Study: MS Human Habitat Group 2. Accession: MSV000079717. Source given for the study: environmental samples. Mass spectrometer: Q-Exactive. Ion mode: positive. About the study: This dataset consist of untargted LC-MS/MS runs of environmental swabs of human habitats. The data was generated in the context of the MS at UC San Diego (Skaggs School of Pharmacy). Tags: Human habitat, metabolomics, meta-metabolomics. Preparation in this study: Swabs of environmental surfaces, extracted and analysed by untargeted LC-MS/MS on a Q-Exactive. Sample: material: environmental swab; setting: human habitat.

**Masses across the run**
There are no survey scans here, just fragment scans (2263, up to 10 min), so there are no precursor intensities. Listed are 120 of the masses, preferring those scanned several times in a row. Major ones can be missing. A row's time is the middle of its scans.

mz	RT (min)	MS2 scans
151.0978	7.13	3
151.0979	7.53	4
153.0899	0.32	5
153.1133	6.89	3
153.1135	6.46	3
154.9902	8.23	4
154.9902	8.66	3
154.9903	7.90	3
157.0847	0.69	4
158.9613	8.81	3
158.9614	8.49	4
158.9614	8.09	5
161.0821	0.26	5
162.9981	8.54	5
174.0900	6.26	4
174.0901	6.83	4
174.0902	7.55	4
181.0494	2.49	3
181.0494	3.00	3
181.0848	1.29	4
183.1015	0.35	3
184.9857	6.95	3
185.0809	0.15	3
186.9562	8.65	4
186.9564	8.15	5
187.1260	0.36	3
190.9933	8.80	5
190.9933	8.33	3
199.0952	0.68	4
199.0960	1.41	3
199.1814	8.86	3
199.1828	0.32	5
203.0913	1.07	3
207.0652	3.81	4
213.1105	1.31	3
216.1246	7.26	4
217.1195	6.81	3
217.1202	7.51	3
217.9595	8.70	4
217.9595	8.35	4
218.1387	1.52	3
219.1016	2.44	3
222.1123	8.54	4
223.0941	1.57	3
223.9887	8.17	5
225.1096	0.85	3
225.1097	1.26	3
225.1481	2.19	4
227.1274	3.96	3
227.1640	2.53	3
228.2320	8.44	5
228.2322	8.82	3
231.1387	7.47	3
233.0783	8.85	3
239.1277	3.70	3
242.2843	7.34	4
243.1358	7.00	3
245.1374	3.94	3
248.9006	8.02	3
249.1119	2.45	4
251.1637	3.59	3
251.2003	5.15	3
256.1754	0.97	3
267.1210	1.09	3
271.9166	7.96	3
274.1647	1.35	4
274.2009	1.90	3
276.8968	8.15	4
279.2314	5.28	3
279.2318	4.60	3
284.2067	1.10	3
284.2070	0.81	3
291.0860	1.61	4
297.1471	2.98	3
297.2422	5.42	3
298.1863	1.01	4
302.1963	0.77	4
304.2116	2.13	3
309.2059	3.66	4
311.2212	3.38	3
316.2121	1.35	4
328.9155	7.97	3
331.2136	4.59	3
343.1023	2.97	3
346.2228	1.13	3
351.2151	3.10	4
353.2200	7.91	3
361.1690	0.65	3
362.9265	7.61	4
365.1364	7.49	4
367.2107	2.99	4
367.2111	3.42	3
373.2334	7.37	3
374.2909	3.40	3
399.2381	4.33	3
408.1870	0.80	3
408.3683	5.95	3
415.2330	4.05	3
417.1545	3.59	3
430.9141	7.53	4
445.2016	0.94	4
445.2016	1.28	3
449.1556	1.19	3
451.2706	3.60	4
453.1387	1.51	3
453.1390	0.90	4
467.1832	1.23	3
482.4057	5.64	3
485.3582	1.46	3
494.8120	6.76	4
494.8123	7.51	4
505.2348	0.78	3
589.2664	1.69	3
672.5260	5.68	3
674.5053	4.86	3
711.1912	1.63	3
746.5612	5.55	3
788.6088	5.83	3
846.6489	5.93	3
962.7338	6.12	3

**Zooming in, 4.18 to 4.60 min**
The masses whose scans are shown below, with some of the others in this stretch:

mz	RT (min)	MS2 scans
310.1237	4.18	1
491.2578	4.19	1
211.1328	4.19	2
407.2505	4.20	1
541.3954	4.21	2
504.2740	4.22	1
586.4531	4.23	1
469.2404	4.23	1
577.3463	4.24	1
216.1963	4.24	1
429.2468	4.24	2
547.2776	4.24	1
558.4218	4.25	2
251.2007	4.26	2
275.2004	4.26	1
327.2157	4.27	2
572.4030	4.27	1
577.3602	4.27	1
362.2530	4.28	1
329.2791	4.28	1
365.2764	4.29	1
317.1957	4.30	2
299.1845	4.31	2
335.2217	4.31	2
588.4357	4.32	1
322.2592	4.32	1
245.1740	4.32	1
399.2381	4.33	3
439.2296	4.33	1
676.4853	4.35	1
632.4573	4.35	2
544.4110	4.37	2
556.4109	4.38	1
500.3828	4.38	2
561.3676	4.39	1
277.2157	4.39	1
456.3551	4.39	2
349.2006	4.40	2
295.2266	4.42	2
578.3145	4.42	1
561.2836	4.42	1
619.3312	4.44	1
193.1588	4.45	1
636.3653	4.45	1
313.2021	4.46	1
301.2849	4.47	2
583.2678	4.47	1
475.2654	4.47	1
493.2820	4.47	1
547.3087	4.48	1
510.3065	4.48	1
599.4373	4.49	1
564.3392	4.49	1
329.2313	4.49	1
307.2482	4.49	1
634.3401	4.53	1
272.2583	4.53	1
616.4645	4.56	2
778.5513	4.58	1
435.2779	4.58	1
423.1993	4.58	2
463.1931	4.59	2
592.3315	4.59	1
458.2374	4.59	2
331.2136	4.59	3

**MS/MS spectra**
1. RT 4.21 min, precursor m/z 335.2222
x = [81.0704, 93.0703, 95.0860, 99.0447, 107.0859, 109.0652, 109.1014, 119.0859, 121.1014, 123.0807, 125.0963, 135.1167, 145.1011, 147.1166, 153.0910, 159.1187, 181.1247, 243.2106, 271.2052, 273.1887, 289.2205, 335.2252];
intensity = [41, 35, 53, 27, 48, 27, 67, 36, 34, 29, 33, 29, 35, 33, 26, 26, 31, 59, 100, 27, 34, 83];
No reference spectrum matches. No confident formula. Small ions: 147.1166 C11H15+, 145.1011 C11H13+, 135.1167 C10H15+, 125.0963 C8H13O+, 123.0807 C8H11O+, 121.1014 C9H13+, 119.0859 C9H11+, 109.1014 C8H13+, 109.0652 C7H9O+, 107.0859 C8H11+, 99.0447 C5H7O2+, 95.0860 C7H11+, 93.0703 C7H9+, 81.0704 C6H9+.

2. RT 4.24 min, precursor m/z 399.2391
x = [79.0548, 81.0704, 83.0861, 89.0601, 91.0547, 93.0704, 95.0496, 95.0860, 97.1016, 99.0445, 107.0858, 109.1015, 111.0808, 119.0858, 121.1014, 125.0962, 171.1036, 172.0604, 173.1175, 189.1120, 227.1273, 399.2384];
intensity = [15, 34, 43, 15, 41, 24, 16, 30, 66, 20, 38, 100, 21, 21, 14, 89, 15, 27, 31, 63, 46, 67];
Likely formula C21H34O7 ([M+H]+, ion C21H35O7+). Confidence 0.71.
Peak formulas, by exact mass: 399.2384 C21H35O7+ (precursor) | 227.1273 C12H19O4+ loss of C9H16O3 | 189.1120 C9H17O4+ | 173.1175 C9H17O3+ | 125.0962 C8H13O+ | 121.1014 C9H13+ | 119.0858 C9H11+ | 111.0808 C7H11O+ | 109.1015 C8H13+ | 107.0858 C8H11+ | 99.0445 C5H7O2+ | 97.1016 C7H13+ | 95.0860 C7H11+ | 95.0496 C6H7O+ | 93.0704 C7H9+ | 91.0547 C7H7+ | 89.0601 C4H9O2+ | 83.0861 C6H11+ | 81.0704 C6H9+ | 79.0548 C6H7+

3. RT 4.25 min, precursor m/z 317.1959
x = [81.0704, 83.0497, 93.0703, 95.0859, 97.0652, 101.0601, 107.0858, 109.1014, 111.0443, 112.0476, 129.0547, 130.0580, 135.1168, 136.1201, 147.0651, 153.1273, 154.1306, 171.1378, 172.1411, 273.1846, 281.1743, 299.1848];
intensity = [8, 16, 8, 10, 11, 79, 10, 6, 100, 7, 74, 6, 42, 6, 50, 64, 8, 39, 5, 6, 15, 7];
Likely formula C16H28O6 ([M+H]+, ion C16H29O6+). Confidence 0.97.
Peak formulas, by exact mass: 171.1378 C10H19O2+ loss of C6H10O4 | 153.1273 C10H17O+ loss of C6H12O5 | 147.0651 C6H11O4+ loss of C10H18O2 | 135.1168 C10H15+ loss of C6H14O6 | 129.0547 C6H9O3+ loss of C10H20O3 | 111.0443 C6H7O2+ | 109.1014 C8H13+ | 107.0858 C8H11+ | 101.0601 C5H9O2+ | 97.0652 C6H9O+ | 95.0859 C7H11+ | 93.0703 C7H9+ | 83.0497 C5H7O+ | 81.0704 C6H9+

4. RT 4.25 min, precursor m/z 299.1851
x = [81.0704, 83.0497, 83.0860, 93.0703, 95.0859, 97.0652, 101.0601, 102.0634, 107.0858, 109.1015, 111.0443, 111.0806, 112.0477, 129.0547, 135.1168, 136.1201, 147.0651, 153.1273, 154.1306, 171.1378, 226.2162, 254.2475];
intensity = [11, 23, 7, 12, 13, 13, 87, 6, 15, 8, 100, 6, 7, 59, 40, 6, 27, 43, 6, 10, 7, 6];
Comes out with scan 3, and the two masses fit one molecule, C16H28O6, as [M+H]+ there and [M+H-H2O]+ here. So this ion is probably C16H27O5+.
Peak formulas, by exact mass: 171.1378 C10H19O2+ loss of C6H8O3 | 153.1273 C10H17O+ loss of C6H10O4 | 147.0651 C6H11O4+ loss of C10H16O | 135.1168 C10H15+ loss of C6H12O5 | 129.0547 C6H9O3+ loss of C10H18O2 | 111.0806 C7H11O+ loss of C9H16O4 | 111.0443 C6H7O2+ loss of C10H20O3 | 109.1015 C8H13+ loss of C8H14O5 | 107.0858 C8H11+ loss of C8H16O5 | 101.0601 C5H9O2+ loss of C11H18O3 | 97.0652 C6H9O+ | 95.0859 C7H11+ | 93.0703 C7H9+ | 83.0860 C6H11+ | 83.0497 C5H7O+ | 81.0704 C6H9+

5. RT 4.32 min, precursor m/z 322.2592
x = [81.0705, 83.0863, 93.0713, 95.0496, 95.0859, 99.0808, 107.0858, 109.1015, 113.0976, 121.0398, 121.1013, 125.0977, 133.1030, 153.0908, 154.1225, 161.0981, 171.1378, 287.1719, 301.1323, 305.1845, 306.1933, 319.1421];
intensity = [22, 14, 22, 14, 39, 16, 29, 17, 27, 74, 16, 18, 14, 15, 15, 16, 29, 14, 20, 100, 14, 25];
Best ion formula, uncertain: C16H36NO5+. This spectrum alone may not be enough to confirm it.

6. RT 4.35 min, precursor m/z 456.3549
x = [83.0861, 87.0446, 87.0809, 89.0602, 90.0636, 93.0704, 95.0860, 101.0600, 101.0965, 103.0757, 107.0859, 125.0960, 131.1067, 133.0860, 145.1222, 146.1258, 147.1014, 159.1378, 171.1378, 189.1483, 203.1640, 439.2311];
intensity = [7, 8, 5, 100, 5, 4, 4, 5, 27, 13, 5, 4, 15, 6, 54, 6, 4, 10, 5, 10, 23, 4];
Likely formula C22H46O8 ([M+NH4]+, ion C22H50NO8+). Confidence 0.88. Class: Organooxygen compounds.
Peak formulas, by exact mass: 203.1640 C11H23O3+ | 189.1483 C10H21O3+ | 171.1378 C10H19O2+ | 159.1378 C9H19O2+ | 147.1014 C7H15O3+ | 145.1222 C8H17O2+ | 133.0860 C6H13O3+ | 131.1067 C7H15O2+ | 125.0960 C8H13O+ | 107.0859 C8H11+ | 103.0757 C5H11O2+ | 101.0965 C6H13O+ | 101.0600 C5H9O2+ | 95.0860 C7H11+ | 93.0704 C7H9+ | 89.0602 C4H9O2+ | 87.0809 C5H11O+ | 87.0446 C4H7O2+ | 83.0861 C6H11+

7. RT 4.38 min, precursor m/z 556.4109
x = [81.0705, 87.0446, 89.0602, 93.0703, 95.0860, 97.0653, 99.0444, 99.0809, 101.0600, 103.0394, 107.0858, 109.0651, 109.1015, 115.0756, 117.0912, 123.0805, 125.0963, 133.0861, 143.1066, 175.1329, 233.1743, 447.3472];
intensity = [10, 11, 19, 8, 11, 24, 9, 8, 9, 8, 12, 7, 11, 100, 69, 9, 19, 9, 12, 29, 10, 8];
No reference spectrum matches. Ranked ion formulas (unconfirmed): C33H54N3O4+ 0.56. If C33H54N3O4+: fragment formulas: 447.3472 C28H47O4+, 175.1329 C9H19O3+, 143.1066 C8H15O2+, 125.0963 C8H13O+, 123.0805 C8H11O+, 117.0912 C6H13O2+, 115.0756 C6H11O2+, 109.1015 C8H13+, 109.0651 C7H9O+, 107.0858 C8H11+, 103.0394 C4H7O3+, 101.0600 C5H9O2+, 99.0809 C6H11O+, 99.0444 C5H7O2+, 97.0653 C6H9O+, 95.0860 C7H11+, 93.0703 C7H9+, 87.0446 C4H7O2+, 81.0705 C6H9+.

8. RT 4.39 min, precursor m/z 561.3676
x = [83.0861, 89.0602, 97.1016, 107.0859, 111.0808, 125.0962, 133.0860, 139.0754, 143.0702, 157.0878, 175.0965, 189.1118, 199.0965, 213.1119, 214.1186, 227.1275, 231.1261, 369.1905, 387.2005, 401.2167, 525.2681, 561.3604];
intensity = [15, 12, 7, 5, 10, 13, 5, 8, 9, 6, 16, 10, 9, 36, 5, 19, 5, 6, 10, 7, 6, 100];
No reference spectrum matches. No confident formula. Small ions: 143.0702 C7H11O3+, 133.0860 C6H13O3+, 125.0962 C8H13O+, 111.0808 C7H11O+, 107.0859 C8H11+, 97.1016 C7H13+, 89.0602 C4H9O2+, 83.0861 C6H11+.

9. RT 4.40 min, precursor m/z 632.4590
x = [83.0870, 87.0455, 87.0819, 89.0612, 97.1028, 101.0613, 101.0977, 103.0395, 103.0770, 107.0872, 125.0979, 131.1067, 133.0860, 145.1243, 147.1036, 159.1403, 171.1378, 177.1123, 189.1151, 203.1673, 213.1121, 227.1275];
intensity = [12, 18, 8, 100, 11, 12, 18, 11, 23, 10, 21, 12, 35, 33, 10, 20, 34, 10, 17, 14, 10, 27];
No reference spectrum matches. No confident formula. Small ions: 171.1378 C10H19O2+, 133.0860 C6H13O3+, 131.1067 C7H15O2+, 103.0395 C4H7O3+.

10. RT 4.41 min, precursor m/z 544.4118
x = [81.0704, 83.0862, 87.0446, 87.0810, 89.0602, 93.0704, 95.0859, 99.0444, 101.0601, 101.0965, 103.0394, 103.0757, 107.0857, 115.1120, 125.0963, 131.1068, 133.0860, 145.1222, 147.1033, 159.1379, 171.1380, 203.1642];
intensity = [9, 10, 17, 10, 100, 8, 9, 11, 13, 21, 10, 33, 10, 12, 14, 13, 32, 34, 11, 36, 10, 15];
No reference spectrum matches. No confident formula. Small ions: 171.1380 C10H19O2+, 159.1379 C9H19O2+, 145.1222 C8H17O2+, 133.0860 C6H13O3+, 131.1068 C7H15O2+, 125.0963 C8H13O+, 115.1120 C7H15O+, 107.0857 C8H11+, 103.0757 C5H11O2+, 103.0394 C4H7O3+, 101.0965 C6H13O+, 101.0601 C5H9O2+, 99.0444 C5H7O2+, 95.0859 C7H11+, 93.0704 C7H9+, 89.0602 C4H9O2+, 87.0810 C5H11O+, 87.0446 C4H7O2+, 83.0862 C6H11+, 81.0704 C6H9+.

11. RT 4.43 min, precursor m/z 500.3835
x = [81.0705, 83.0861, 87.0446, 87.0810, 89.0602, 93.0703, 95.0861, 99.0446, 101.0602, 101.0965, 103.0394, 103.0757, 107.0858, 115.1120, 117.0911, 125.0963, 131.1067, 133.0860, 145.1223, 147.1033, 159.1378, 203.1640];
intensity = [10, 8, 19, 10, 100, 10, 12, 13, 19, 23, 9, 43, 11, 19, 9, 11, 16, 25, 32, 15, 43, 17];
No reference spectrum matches. No confident formula. Small ions: 159.1378 C9H19O2+, 145.1223 C8H17O2+, 133.0860 C6H13O3+, 131.1067 C7H15O2+, 125.0963 C8H13O+, 117.0911 C6H13O2+, 115.1120 C7H15O+, 107.0858 C8H11+, 103.0757 C5H11O2+, 103.0394 C4H7O3+, 101.0965 C6H13O+, 101.0602 C5H9O2+, 99.0446 C5H7O2+, 95.0861 C7H11+, 93.0703 C7H9+, 89.0602 C4H9O2+, 87.0810 C5H11O+, 87.0446 C4H7O2+, 83.0861 C6H11+, 81.0705 C6H9+.

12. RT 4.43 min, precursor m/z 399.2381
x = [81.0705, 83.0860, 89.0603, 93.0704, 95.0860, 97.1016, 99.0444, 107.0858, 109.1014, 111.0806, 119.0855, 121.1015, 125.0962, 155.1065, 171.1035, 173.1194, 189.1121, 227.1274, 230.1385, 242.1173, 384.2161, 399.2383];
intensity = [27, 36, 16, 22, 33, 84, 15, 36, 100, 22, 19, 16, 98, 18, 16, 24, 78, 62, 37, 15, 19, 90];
Likely formula C21H34O7 ([M+H]+, ion C21H35O7+). Confidence 0.71.
Peak formulas, by exact mass: 399.2383 C21H35O7+ (precursor) | 384.2161 C20H32O7+• | 227.1274 C12H19O4+ loss of C9H16O3 | 189.1121 C9H17O4+ | 155.1065 C9H15O2+ | 125.0962 C8H13O+ | 121.1015 C9H13+ | 119.0855 C9H11+ | 111.0806 C7H11O+ | 109.1014 C8H13+ | 107.0858 C8H11+ | 99.0444 C5H7O2+ | 97.1016 C7H13+ | 95.0860 C7H11+ | 93.0704 C7H9+ | 89.0603 C4H9O2+ | 83.0860 C6H11+ | 81.0705 C6H9+

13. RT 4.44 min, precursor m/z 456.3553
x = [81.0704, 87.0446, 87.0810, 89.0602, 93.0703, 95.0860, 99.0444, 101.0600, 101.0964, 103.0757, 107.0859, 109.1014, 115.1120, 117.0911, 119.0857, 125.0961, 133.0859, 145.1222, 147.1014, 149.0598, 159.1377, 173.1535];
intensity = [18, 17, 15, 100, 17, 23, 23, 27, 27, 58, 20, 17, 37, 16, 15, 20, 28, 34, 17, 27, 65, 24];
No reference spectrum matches. No confident formula. Small ions: 173.1535 C10H21O2+, 147.1014 C7H15O3+, 145.1222 C8H17O2+, 133.0859 C6H13O3+, 125.0961 C8H13O+, 119.0857 C9H11+, 117.0911 C6H13O2+, 115.1120 C7H15O+, 109.1014 C8H13+, 107.0859 C8H11+, 103.0757 C5H11O2+, 101.0964 C6H13O+, 101.0600 C5H9O2+, 99.0444 C5H7O2+, 95.0860 C7H11+, 93.0703 C7H9+, 89.0602 C4H9O2+, 87.0810 C5H11O+, 87.0446 C4H7O2+, 81.0704 C6H9+.

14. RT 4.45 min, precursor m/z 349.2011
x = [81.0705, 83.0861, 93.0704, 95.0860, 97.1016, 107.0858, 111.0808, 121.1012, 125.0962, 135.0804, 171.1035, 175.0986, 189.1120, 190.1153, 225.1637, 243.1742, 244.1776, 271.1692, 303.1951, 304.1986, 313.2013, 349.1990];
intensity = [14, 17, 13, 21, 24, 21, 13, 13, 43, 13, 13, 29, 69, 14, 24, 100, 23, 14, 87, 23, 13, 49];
Likely formula C20H28O5 ([M+H]+, ion C20H29O5+). Confidence 0.92.
Peak formulas, by exact mass: 349.1990 C20H29O5+ (precursor) | 271.1692 C18H23O2+ loss of C2H6O3 | 243.1742 C17H23O+ loss of C3H6O4 | 225.1637 C17H21+ loss of C3H8O5 | 189.1120 C9H17O4+ loss of C11H12O | 135.0804 C9H11O+ | 125.0962 C8H13O+ | 121.1012 C9H13+ | 111.0808 C7H11O+ | 107.0858 C8H11+ | 97.1016 C7H13+ | 95.0860 C7H11+ | 93.0704 C7H9+ | 83.0861 C6H11+ | 81.0705 C6H9+
Chance of each structure for C20H28O5 [M+H]+: Gibberellin A53, C=C1CC23CC1(O)CCC2C1(C)CCCC(C)(C(=O)O)C1C3C(=O)O 0.21 | COC(=O)C1(C)CCCC2(C)C3CC(=O)OC(C(C)C)C3=CC(=O)C12 0.05 | CC(=O)OC1CCC2(C)C(C1)CC1OC3OC(=O)C4(C)CCC2C1C34 0.04 | Gibberellin A112, C=C1CC23CC1C(O)CC2C1(C)CCCC(C)(C(=O)O)C1C3C(=O)O 0.04 | something else 0.66

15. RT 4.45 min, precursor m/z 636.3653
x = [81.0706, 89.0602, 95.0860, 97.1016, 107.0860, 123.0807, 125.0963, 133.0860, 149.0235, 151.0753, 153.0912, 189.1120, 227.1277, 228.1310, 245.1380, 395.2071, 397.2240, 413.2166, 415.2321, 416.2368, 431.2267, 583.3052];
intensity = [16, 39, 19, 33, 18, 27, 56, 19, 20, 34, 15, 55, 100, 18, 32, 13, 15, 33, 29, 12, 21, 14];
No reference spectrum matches. No confident formula. Small ions: 133.0860 C6H13O3+, 125.0963 C8H13O+, 123.0807 C8H11O+, 107.0860 C8H11+, 97.1016 C7H13+, 95.0860 C7H11+, 89.0602 C4H9O2+, 81.0706 C6H9+.

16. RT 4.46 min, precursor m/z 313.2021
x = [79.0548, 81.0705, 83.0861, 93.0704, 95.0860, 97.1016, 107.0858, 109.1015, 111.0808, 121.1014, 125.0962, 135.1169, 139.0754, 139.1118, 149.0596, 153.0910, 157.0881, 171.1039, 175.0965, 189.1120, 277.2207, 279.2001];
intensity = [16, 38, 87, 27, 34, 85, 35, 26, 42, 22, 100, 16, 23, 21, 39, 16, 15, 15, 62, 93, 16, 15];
Best ion formula, uncertain: C17H29O5+. Confidence 0.88.
Peak formulas, by exact mass: 189.1120 C9H17O4+ loss of C8H12O | 175.0965 C8H15O4+ loss of C9H14O | 153.0910 C9H13O2+ loss of C8H16O3 | 149.0596 C9H9O2+ | 139.1118 C9H15O+ loss of C8H14O4 | 139.0754 C8H11O2+ loss of C9H18O3 | 135.1169 C10H15+ loss of C7H14O5 | 125.0962 C8H13O+ loss of C9H16O4 | 121.1014 C9H13+ loss of C8H16O5 | 111.0808 C7H11O+ | 109.1015 C8H13+ | 107.0858 C8H11+ | 97.1016 C7H13+ | 95.0860 C7H11+ | 93.0704 C7H9+ | 83.0861 C6H11+ | 81.0705 C6H9+ | 79.0548 C6H7+

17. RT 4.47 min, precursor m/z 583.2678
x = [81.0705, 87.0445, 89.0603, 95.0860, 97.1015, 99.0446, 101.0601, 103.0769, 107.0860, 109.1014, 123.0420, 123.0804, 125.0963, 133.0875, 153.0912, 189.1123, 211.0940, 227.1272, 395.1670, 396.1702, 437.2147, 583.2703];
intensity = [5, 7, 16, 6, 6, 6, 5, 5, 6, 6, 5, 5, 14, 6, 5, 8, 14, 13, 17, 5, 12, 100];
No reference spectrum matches. No confident formula. Small ions: 125.0963 C8H13O+, 123.0804 C8H11O+, 109.1014 C8H13+, 107.0860 C8H11+, 101.0601 C5H9O2+, 99.0446 C5H7O2+, 97.1015 C7H13+, 95.0860 C7H11+, 89.0603 C4H9O2+, 87.0445 C4H7O2+, 81.0705 C6H9+.

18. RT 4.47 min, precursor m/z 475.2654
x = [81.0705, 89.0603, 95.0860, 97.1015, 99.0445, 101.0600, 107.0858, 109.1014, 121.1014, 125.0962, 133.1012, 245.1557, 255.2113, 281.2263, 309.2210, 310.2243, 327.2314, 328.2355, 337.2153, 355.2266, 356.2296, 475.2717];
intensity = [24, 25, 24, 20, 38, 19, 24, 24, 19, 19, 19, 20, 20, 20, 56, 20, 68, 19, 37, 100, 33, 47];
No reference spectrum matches. No confident formula. Small ions: 133.1012 C10H13+, 125.0962 C8H13O+, 121.1014 C9H13+, 109.1014 C8H13+, 107.0858 C8H11+, 101.0600 C5H9O2+, 99.0445 C5H7O2+, 97.1015 C7H13+, 95.0860 C7H11+, 89.0603 C4H9O2+, 81.0705 C6H9+.

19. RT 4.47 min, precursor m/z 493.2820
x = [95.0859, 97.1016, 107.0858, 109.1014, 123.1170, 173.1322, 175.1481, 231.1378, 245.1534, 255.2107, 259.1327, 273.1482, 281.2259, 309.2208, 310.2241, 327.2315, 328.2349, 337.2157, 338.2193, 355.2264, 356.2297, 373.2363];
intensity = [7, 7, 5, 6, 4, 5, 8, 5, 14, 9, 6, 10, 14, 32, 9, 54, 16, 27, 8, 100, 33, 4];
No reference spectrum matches. No confident formula. Small ions: 109.1014 C8H13+, 97.1016 C7H13+, 95.0859 C7H11+.

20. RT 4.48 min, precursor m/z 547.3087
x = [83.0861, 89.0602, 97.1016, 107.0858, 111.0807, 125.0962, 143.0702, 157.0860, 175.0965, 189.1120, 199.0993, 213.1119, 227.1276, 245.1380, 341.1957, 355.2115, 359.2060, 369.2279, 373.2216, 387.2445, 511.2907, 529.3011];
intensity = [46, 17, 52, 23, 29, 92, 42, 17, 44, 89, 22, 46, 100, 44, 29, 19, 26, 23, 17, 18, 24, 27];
Best ion formula, uncertain: C27H47O11+.
Peak formulas, by exact mass: 529.3011 C27H45O10+ loss of H2O | 511.2907 C27H43O9+ loss of 2 H2O | 373.2216 C19H33O7+ loss of C8H14O4 | 369.2279 C20H33O6+ loss of C7H14O5 | 355.2115 C19H31O6+ loss of C8H16O5 | 341.1957 C18H29O6+ | 245.1380 C12H21O5+ | 227.1276 C12H19O4+ | 213.1119 C11H17O4+ | 189.1120 C9H17O4+ | 175.0965 C8H15O4+ | 157.0860 C8H13O3+ | 143.0702 C7H11O3+ | 125.0962 C8H13O+ | 111.0807 C7H11O+ | 107.0858 C8H11+ | 97.1016 C7H13+ | 89.0602 C4H9O2+ | 83.0861 C6H11+

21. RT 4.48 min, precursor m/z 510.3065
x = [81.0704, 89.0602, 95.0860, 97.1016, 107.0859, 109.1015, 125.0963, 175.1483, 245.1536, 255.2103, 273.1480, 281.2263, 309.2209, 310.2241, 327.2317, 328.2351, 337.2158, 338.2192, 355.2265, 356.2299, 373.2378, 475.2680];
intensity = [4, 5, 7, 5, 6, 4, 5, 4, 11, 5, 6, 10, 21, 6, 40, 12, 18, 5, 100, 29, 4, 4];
Best ion formula, uncertain: C27H44NO8+. Some main peaks are unassigned, so the spectrum may be mixed.

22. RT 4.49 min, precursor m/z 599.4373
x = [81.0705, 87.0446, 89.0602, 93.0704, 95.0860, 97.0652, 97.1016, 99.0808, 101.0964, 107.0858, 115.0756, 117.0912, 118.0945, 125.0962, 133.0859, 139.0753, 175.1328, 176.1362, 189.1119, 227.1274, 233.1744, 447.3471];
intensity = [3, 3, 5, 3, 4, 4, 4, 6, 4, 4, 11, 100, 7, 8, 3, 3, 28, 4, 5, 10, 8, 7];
Tentatively PPG (10), CC(O)COC(C)COC(C)COC(C)COC(C)COC(C)COC(C)COC(C)COC(C)COC(C)CO or a related isomer (C30H62O11, [M+H]+). Confidence 0.58.
Peak formulas, by exact mass: 233.1744 C12H25O4+ | 227.1274 C12H19O4+ | 189.1119 C9H17O4+ | 175.1328 C9H19O3+ | 125.0962 C8H13O+ | 117.0912 C6H13O2+ | 115.0756 C6H11O2+ | 107.0858 C8H11+ | 99.0808 C6H11O+ | 97.1016 C7H13+ | 97.0652 C6H9O+ | 89.0602 C4H9O2+
Chance of each structure for C30H62O11 [M+H]+: PPG (10), CC(O)COC(C)COC(C)COC(C)COC(C)COC(C)COC(C)COC(C)COC(C)COC(C)CO 0.29 | something else 0.71

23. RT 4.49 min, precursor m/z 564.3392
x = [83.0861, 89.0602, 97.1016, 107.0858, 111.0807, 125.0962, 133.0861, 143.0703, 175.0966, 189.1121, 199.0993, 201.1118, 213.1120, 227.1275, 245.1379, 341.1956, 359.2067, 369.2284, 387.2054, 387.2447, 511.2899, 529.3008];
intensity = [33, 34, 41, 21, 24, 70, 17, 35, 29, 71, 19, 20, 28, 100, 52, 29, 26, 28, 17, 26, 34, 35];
Best ion formula, uncertain: C27H50NO11+.
Peak formulas, by exact mass: 529.3008 C27H45O10+ loss of H2O + NH3 | 511.2899 C27H43O9+ loss of 2 H2O + NH3 | 369.2284 C20H33O6+ loss of C7H17NO5 | 359.2067 C18H31O7+ | 341.1956 C18H29O6+ | 245.1379 C12H21O5+ | 227.1275 C12H19O4+ | 213.1120 C11H17O4+ | 201.1118 C10H17O4+ | 199.0993 C13H13NO+• | 189.1121 C9H17O4+ | 175.0966 C8H15O4+ | 143.0703 C7H11O3+ | 133.0861 C6H13O3+ | 125.0962 C8H13O+ | 111.0807 C7H11O+ | 107.0858 C8H11+ | 97.1016 C7H13+ | 89.0602 C4H9O2+ | 83.0861 C6H11+

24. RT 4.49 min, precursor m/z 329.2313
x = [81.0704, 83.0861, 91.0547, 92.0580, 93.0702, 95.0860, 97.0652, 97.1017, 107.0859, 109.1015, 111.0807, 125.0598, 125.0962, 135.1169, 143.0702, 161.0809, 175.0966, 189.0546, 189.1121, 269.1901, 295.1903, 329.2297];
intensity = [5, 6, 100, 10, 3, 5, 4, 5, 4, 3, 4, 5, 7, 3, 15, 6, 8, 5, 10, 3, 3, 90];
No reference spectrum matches. Ranked ion formulas (unconfirmed): C18H33O5+ 0.42. Small ions: 143.0702 C7H11O3+, 125.0962 C8H13O+, 125.0598 C7H9O2+, 95.0860 C7H11+, 91.0547 C7H7+, 83.0861 C6H11+.

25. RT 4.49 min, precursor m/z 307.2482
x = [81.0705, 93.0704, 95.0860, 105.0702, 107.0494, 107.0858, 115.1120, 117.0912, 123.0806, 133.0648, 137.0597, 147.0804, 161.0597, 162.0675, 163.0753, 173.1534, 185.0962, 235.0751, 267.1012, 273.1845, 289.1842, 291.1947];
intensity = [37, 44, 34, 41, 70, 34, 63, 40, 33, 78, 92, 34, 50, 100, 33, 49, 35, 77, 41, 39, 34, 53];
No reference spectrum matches. Ranked ion formulas (unconfirmed): C16H35O5+ 0.50. Small ions: 117.0912 C6H13O2+, 115.1120 C7H15O+, 107.0858 C8H11+, 107.0494 C7H7O+, 105.0702 C8H9+, 95.0860 C7H11+, 93.0704 C7H9+, 81.0705 C6H9+.

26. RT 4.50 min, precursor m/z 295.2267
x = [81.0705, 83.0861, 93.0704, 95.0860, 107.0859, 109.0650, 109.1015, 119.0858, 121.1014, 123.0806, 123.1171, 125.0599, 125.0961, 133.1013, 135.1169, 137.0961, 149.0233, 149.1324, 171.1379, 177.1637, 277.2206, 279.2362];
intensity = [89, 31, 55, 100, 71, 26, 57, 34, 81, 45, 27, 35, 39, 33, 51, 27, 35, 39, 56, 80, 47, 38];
Composition C18H31O3+; not identified further. Confidence 1.00.
Peak formulas, by exact mass: 177.1637 C13H21+ loss of C5H10O3 | 171.1379 C10H19O2+ loss of C8H12O | 149.1324 C11H17+ loss of C7H14O3 | 137.0961 C9H13O+ loss of C9H18O2 | 135.1169 C10H15+ loss of C8H16O3 | 133.1013 C10H13+ loss of C8H18O3 | 125.0961 C8H13O+ loss of C10H18O2 | 125.0599 C7H9O2+ loss of C11H22O | 123.1171 C9H15+ loss of C9H16O3 | 123.0806 C8H11O+ loss of C10H20O2 | 121.1014 C9H13+ loss of C9H18O3 | 119.0858 C9H11+ loss of C9H20O3 | 109.1015 C8H13+ loss of C10H18O3 | 109.0650 C7H9O+ loss of C11H22O2 | 107.0859 C8H11+ loss of C10H20O3 | 95.0860 C7H11+ | 93.0704 C7H9+ | 83.0861 C6H11+ | 81.0705 C6H9+

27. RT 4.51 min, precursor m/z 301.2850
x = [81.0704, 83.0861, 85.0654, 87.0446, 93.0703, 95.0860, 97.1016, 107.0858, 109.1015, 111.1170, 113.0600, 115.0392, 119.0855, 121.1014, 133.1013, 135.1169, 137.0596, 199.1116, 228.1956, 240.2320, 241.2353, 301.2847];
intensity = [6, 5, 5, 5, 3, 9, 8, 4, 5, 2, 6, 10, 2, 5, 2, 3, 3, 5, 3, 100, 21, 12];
[M+H]+ of C17H36N2O2; probably lauramidopropyl dimethylamine oxide, CCCCCCCCCCCC(=O)NCCC[N+](C)(C)[O-] or a near isomer. Confidence 0.70. Class: Fatty Acyls.
Peak formulas, by exact mass: 301.2847 C17H37N2O2+ (precursor) | 240.2320 C15H30NO+ loss of C2H7NO | 121.1014 C9H13+ | 113.0600 C6H9O2+ | 109.1015 C8H13+ | 97.1016 C7H13+ | 95.0860 C7H11+ | 87.0446 C4H7O2+ | 85.0654 C5H9O+ | 83.0861 C6H11+ | 81.0704 C6H9+

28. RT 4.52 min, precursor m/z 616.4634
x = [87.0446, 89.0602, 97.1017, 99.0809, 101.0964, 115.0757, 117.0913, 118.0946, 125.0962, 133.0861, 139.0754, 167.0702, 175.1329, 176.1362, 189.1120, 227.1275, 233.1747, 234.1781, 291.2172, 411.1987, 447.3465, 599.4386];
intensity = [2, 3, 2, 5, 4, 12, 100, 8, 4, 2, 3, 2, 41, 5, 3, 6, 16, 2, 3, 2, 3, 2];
Comes out with scan 22, and the two masses fit one molecule, C30H62O11, as [M+H]+ there and [M+NH4]+ here. PPG (10), CC(O)COC(C)COC(C)COC(C)COC(C)COC(C)COC(C)COC(C)COC(C)COC(C)CO or a close isomer (C30H62O11, [M+NH4]+). Confidence 0.93. Class: Organooxygen compounds.
Peak formulas, by exact mass: 233.1747 C12H25O4+ | 227.1275 C12H19O4+ | 175.1329 C9H19O3+ | 125.0962 C8H13O+ | 117.0913 C6H13O2+ | 115.0757 C6H11O2+ | 101.0964 C6H13O+ | 99.0809 C6H11O+
Chance of each structure for C30H62O11 [M+NH4]+: PPG (10), CC(O)COC(C)COC(C)COC(C)COC(C)COC(C)COC(C)COC(C)COC(C)COC(C)CO 0.47 | CC(O)COC(C)COC(C)COC(C)COC(C)COCC(C)OCC(C)OCC(C)OCC(C)OCC(C)O 0.10 | something else 0.43

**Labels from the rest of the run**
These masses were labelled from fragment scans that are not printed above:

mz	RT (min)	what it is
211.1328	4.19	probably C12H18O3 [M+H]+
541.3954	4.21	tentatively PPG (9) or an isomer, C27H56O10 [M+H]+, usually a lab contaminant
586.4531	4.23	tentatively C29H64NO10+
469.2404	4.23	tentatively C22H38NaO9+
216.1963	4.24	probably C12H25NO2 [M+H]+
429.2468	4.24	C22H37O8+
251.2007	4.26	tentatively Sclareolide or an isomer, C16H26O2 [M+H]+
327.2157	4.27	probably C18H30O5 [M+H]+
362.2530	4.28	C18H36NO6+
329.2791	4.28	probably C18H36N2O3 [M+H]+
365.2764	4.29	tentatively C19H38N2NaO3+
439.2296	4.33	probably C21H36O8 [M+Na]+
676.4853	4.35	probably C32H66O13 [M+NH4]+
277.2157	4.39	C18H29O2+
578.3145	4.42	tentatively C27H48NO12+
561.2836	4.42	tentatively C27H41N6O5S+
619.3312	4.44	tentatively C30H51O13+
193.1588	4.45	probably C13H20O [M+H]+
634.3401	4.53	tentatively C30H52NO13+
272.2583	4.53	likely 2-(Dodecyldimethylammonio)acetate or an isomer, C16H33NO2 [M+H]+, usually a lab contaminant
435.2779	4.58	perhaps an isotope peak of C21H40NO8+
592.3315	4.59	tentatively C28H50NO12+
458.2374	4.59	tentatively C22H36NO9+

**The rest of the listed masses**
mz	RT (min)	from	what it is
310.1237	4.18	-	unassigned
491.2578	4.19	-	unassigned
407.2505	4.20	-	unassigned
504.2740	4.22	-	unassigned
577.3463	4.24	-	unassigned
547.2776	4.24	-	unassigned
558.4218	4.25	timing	probably [M+NH4]+ of the molecule that gives 541.3954 (tentatively PPG (9) or an isomer), usually a lab contaminant
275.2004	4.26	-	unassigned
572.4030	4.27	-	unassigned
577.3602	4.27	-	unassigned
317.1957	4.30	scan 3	probably C16H28O6 [M+H]+
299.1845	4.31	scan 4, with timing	probably [M+H-H2O]+ of the molecule that gives 317.1957 (C16H28O6)
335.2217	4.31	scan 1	unassigned
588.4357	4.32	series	probably an ethoxylated polymer, in a series 44.026 Da apart in neutral mass
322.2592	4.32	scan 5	tentatively C16H36NO5+
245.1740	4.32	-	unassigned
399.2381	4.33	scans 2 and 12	probably C21H34O7 [M+H]+
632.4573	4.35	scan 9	unassigned
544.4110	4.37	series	probably an ethoxylated polymer, in a series 44.026 Da apart in neutral mass
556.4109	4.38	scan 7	unassigned
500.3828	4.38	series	probably an ethoxylated polymer, in a series 44.026 Da apart in neutral mass
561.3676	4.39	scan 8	unassigned
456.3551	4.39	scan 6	probably C22H46O8 [M+NH4]+, in a PEG-type series, so probably a contaminant
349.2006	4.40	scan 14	probably C20H28O5 [M+H]+
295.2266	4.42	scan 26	C18H31O3+
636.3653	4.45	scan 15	unassigned
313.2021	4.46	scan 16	tentatively C17H29O5+
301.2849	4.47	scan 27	likely lauramidopropyl dimethylamine oxide or an isomer, C17H36N2O2 [M+H]+, usually a lab contaminant
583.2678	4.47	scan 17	unassigned
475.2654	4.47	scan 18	unassigned
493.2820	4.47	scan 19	unassigned
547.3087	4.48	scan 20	tentatively C27H47O11+
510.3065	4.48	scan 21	tentatively C27H44NO8+ (the spectrum may be mixed)
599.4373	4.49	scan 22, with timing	probably [M+H]+ of the molecule that gives 616.4645 (PPG (10) or an isomer), usually a lab contaminant
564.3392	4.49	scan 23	tentatively C27H50NO11+
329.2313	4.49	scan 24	unassigned
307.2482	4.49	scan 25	unassigned
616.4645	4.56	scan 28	PPG (10) or an isomer, C30H62O11 [M+NH4]+, usually a lab contaminant
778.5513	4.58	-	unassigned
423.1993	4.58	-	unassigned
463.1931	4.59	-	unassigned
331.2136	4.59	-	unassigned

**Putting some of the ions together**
- At 4.21 min, 2 masses probably come from one molecule, tentatively PPG (9) or an isomer (C27H56O10), usually a lab contaminant: 541.3954 [M+H]+ and 558.4218 [M+NH4]+.
- At 4.30 min, 2 masses probably come from one molecule, C16H28O6: 317.1957 [M+H]+ and 299.1845 [M+H-H2O]+.
- At 4.56 min, 2 masses probably come from one molecule, PPG (10) or an isomer (C30H62O11), usually a lab contaminant: 616.4645 [M+NH4]+ and 599.4373 [M+H]+.